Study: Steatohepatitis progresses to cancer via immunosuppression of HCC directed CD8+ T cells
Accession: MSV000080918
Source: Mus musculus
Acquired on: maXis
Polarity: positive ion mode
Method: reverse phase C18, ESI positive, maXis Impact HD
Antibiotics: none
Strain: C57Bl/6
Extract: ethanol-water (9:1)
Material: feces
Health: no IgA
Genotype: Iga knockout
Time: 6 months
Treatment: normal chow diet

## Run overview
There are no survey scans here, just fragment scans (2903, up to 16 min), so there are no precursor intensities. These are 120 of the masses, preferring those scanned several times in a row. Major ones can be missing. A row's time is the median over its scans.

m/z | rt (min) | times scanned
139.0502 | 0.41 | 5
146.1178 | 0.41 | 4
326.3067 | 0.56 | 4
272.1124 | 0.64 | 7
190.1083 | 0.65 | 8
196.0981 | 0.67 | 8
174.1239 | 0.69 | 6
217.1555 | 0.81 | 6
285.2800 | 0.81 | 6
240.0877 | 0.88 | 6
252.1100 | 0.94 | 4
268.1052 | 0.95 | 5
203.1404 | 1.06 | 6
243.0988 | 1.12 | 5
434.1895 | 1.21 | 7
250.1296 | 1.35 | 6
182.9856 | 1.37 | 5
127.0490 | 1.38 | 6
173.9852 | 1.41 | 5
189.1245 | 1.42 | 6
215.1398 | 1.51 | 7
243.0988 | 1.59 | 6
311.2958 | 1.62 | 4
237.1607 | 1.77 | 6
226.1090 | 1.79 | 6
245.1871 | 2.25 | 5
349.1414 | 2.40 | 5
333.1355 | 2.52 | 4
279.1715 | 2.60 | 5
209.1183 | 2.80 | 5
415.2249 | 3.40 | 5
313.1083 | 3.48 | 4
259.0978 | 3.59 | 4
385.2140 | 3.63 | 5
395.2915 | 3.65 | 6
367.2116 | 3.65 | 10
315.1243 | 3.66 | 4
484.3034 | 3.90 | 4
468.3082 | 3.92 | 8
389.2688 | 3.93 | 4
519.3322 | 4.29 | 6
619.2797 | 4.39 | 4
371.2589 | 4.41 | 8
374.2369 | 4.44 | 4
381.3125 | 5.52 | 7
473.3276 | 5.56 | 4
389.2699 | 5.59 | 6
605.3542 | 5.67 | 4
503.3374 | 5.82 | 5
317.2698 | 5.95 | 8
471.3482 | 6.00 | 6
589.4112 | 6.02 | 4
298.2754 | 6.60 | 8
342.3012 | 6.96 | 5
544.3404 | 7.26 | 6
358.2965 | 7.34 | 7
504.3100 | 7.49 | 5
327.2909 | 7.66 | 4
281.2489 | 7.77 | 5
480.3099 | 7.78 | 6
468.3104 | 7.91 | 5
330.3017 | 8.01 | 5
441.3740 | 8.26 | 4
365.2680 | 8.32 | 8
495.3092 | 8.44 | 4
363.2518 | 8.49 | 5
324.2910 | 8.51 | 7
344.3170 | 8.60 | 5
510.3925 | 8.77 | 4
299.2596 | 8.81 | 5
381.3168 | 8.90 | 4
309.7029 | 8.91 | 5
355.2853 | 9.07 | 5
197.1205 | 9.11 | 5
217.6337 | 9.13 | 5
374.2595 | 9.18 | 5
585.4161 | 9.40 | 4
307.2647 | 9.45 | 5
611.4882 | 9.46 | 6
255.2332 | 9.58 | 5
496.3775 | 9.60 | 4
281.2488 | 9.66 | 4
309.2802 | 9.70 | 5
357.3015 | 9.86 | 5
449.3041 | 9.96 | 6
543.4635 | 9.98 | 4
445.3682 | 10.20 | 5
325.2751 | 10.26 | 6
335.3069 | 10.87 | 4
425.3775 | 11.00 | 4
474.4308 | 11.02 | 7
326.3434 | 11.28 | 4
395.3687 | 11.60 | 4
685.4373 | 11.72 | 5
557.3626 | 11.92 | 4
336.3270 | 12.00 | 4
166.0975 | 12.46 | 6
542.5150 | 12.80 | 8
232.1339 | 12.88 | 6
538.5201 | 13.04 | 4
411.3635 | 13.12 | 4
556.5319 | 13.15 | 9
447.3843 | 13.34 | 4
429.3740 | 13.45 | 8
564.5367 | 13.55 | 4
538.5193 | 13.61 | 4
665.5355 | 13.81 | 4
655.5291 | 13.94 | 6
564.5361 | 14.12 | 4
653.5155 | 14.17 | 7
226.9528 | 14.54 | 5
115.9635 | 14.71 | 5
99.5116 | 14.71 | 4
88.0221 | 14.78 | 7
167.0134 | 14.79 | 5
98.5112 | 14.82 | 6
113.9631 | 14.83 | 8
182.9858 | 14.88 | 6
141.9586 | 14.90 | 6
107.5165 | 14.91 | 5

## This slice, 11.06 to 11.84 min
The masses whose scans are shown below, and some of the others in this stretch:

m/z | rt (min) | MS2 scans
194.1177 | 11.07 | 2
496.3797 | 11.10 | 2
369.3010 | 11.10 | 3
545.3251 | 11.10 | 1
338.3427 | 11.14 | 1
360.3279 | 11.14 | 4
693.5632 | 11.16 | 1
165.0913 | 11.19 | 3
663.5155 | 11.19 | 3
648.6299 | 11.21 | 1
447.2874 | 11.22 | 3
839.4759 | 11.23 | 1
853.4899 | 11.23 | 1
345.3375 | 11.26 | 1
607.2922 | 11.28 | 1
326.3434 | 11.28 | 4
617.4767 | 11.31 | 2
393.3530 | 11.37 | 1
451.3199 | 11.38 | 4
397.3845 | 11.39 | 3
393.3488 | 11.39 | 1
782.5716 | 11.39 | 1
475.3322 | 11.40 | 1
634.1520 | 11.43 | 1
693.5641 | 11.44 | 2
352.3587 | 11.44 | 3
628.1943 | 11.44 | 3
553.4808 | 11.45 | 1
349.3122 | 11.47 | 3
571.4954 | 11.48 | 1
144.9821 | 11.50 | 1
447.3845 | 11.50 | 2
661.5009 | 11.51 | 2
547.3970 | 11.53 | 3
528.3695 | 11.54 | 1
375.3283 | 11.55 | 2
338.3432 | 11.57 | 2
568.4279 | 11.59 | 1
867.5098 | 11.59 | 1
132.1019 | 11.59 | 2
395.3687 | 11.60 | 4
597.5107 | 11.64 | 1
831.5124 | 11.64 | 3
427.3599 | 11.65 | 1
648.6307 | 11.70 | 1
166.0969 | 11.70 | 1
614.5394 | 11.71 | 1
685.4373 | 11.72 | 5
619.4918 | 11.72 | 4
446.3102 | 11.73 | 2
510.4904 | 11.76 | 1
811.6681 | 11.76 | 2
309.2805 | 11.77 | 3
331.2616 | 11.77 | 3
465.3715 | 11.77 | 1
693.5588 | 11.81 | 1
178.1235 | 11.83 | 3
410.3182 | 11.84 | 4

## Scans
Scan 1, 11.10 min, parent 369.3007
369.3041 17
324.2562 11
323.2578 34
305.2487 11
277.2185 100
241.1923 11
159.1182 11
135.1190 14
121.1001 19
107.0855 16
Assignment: Tentative composition C22H41O4+. Some main peaks are unassigned, so the spectrum may be mixed.

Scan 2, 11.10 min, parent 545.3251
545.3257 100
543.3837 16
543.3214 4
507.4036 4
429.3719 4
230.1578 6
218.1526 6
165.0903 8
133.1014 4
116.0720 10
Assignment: Fragments with one fitting formula: 133.1014 C10H13+.

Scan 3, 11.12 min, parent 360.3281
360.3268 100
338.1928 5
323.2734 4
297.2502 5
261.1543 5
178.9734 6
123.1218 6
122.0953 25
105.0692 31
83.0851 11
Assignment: C24H42NO+; most likely C24H41NO as [M+H]+. No structure assigned. (p = 0.81).
Peaks: 360.3268 precursor | 122.0953 C8H12N+ | 105.0692 C8H9+ | 83.0851 C6H11+
Candidates for C24H41NO [M+H]+, with the chance of each: C16 0 N-Acyl 2-phenylethylamine, CCCCCCCCCCCCCCCC(=O)NCCc1ccccc1, p=0.07 | something else, p=0.93

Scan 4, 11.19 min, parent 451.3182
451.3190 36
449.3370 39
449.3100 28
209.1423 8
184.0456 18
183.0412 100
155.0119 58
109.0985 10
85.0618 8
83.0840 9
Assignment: Tentative composition C23H48O6P+. A better scan would help confirm this.

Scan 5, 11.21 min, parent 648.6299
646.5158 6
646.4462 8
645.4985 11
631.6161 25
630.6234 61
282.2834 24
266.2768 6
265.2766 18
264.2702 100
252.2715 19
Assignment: Composition C42H82NO3+; not identified further. A better scan would help confirm this.

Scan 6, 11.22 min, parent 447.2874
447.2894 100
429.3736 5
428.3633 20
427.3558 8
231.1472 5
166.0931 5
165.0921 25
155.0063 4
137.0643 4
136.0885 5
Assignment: Unassigned.

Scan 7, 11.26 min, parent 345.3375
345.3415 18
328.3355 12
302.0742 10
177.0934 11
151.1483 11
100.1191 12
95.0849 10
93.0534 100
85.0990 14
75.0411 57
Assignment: Tentative composition C21H45O3+.

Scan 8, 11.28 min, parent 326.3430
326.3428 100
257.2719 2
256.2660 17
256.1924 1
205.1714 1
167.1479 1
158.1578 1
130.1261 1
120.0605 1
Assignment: Composition C21H44NO+; not identified further. A better scan would help confirm this.

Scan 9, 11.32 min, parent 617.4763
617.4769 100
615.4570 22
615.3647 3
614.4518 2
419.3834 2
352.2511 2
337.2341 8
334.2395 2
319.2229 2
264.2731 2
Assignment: Tentative composition C36H66NaO6+. This ion alone may not settle the call.

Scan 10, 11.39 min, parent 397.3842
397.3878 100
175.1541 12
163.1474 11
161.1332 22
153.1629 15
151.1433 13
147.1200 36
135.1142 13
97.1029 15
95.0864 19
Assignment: Fragments with one fitting formula: 163.1474 C12H19+, 153.1629 C11H21+.

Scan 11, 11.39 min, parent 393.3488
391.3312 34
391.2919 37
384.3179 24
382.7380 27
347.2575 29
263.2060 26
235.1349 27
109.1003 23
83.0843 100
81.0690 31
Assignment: Unknown.

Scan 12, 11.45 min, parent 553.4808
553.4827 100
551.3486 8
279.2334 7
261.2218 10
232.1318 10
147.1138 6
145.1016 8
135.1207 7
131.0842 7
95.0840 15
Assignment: Fragments with one fitting formula: 145.1016 C11H13+.

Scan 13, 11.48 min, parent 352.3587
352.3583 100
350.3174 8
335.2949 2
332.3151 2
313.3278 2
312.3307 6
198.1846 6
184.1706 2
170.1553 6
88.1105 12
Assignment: Tentative composition C23H46NO+.

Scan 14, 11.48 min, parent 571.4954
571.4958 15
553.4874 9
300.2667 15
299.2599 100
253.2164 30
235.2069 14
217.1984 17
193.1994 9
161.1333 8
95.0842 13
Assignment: Tentative composition C34H67O6+.

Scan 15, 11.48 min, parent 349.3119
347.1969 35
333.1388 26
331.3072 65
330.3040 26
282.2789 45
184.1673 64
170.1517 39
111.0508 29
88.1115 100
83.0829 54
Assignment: Fragments with one fitting formula: 88.1115 C5H14N+.

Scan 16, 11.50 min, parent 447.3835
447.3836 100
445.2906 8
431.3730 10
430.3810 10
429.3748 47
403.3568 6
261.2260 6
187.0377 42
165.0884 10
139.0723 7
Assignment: Tentative composition C29H51O3+.

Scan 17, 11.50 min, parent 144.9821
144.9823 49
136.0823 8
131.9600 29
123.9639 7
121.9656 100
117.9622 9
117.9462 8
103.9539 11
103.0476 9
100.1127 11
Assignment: Likely inorganic or metal-containing ion. (p = 0.80)

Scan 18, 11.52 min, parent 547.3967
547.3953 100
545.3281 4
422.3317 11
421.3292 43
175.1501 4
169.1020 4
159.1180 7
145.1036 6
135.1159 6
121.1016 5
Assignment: Fragments with one fitting formula: 135.1159 C10H15+, 121.1016 C9H13+.

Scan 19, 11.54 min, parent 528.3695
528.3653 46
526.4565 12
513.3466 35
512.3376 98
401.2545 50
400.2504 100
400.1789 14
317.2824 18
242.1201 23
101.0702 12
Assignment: Tentative composition C32H50NO5+.

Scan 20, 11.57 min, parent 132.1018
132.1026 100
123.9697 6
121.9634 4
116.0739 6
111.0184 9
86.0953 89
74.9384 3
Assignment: Composition C6H14NO2+; not identified further. A better scan would help confirm this.

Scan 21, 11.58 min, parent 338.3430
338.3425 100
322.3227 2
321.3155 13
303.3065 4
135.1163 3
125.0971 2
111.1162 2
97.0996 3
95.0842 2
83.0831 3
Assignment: A weak lead: FA 22:1 amide, C22H43NO, [M+H]+. (p = 0.50).
Peaks: 338.3425 precursor | 321.3155 C22H41O+ (loss of NH3) | 135.1163 C10H15+ | 111.1162 C8H15+

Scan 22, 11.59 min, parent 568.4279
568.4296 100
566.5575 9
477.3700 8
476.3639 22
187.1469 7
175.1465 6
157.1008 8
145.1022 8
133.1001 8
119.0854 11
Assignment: Fragments with one fitting formula: 157.1008 C12H13+, 119.0854 C9H11+.

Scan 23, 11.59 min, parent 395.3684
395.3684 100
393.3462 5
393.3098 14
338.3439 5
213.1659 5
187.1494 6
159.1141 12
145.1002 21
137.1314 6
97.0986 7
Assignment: Composition C29H47+; not identified further. A better scan would help confirm this.

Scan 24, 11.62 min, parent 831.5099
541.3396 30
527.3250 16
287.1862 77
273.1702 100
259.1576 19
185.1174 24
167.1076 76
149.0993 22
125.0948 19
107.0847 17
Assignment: Fragments with one fitting formula: 107.0847 C8H11+.

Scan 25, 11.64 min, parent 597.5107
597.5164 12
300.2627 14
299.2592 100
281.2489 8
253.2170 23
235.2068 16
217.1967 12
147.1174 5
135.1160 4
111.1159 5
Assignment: Tentative composition C36H69O6+. A better scan would help confirm this.

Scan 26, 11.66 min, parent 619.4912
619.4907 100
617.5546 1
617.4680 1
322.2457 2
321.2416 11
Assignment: Tentative composition C36H68NaO6+. A better scan would help confirm this. (p = 0.78).
Peaks: 619.4907 precursor | 321.2416 C20H33O3+

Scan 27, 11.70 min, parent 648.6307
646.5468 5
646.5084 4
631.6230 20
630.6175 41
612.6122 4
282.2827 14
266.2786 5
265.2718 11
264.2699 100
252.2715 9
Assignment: Composition C42H82NO3+; not identified further. A better scan would help confirm this.

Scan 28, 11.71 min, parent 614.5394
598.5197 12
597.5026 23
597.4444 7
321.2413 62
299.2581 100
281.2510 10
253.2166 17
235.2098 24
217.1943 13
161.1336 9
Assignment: Tentative formulas, best first: C36H72NO6+ 0.29.

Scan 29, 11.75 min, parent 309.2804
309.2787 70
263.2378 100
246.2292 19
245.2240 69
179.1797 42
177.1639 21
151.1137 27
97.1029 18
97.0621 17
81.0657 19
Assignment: Composition C20H37O2+; not identified further.

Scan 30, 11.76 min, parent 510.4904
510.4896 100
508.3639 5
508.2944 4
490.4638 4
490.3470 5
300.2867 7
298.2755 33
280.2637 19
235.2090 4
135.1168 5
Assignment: Fragments with one fitting formula: 135.1168 C10H15+.

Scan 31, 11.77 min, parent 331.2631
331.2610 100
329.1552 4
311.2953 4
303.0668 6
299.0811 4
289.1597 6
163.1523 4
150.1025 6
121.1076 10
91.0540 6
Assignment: Tentative composition C20H36NaO2+. This ion alone may not settle the call.

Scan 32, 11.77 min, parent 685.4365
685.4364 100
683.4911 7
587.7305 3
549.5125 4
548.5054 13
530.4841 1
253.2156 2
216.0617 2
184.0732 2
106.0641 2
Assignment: Tentative composition C42H63NaO4P+. This ion alone may not settle the call.

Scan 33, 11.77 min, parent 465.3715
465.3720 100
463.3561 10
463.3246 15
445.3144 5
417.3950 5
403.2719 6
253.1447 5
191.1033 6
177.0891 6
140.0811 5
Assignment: Tentative composition C30H50NaO2+.

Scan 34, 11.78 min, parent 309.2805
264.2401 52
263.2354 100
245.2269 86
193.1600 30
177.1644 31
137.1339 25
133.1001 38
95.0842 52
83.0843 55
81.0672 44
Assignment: No annotation.

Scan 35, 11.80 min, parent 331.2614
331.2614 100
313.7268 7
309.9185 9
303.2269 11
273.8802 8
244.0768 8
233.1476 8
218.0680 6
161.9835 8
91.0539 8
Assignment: Composition C20H36NaO2+; not identified further. This ion alone may not settle the call.

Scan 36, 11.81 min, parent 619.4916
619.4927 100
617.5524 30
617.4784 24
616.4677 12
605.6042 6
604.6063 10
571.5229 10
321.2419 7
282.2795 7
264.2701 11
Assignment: Tentative composition C36H68NaO6+. A better scan would help confirm this.

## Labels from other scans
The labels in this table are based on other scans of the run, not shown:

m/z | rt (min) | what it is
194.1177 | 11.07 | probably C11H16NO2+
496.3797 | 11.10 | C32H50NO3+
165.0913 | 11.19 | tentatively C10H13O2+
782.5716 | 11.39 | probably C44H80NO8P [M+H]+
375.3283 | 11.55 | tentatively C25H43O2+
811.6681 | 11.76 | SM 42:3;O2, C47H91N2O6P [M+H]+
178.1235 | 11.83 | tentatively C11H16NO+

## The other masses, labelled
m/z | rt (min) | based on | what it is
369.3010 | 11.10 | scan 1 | tentatively C22H41O4+ (the spectrum may be mixed)
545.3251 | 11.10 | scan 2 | unknown
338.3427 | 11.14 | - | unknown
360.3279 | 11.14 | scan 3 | probably C24H41NO [M+H]+
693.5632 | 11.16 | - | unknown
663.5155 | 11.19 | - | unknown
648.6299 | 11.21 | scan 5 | probably C42H82NO3+
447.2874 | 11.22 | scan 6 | unknown
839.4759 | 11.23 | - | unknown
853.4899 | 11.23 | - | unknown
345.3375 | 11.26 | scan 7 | tentatively C21H45O3+
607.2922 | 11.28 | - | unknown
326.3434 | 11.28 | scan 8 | probably C21H44NO+
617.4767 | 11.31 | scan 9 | tentatively C36H66NaO6+
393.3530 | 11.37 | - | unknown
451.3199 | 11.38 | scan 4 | tentatively C23H48O6P+
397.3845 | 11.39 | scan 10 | unknown
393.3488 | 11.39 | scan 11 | unknown
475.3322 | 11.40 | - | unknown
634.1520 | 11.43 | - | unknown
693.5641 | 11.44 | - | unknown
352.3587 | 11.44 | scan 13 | tentatively C23H46NO+
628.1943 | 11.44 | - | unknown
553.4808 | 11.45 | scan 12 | unknown
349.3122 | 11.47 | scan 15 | unknown
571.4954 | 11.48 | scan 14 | tentatively C34H67O6+
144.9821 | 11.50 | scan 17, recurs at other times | probably an inorganic or metal-containing ion (perhaps background, or a peak's tail)
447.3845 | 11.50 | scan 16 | tentatively C29H51O3+
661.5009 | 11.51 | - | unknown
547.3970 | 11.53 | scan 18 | unknown
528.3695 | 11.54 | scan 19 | tentatively C32H50NO5+
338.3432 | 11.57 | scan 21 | tentatively FA 22:1 amide, C22H43NO [M+H]+, usually a lab contaminant
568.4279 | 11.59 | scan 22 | unknown
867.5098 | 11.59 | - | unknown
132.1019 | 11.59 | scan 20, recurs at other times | probably C6H14NO2+ (perhaps background, or a peak's tail)
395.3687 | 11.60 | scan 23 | probably C29H47+
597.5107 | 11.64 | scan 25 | tentatively C36H69O6+
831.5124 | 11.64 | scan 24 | unknown
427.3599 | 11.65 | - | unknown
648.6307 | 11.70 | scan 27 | probably C42H82NO3+
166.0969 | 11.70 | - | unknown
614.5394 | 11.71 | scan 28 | unknown
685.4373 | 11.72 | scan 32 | tentatively C42H63NaO4P+
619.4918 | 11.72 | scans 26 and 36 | tentatively C36H68NaO6+
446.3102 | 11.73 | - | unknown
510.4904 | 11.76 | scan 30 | unknown
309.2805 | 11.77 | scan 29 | probably C20H37O2+
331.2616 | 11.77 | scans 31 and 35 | tentatively C20H36NaO2+
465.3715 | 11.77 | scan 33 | tentatively C30H50NaO2+
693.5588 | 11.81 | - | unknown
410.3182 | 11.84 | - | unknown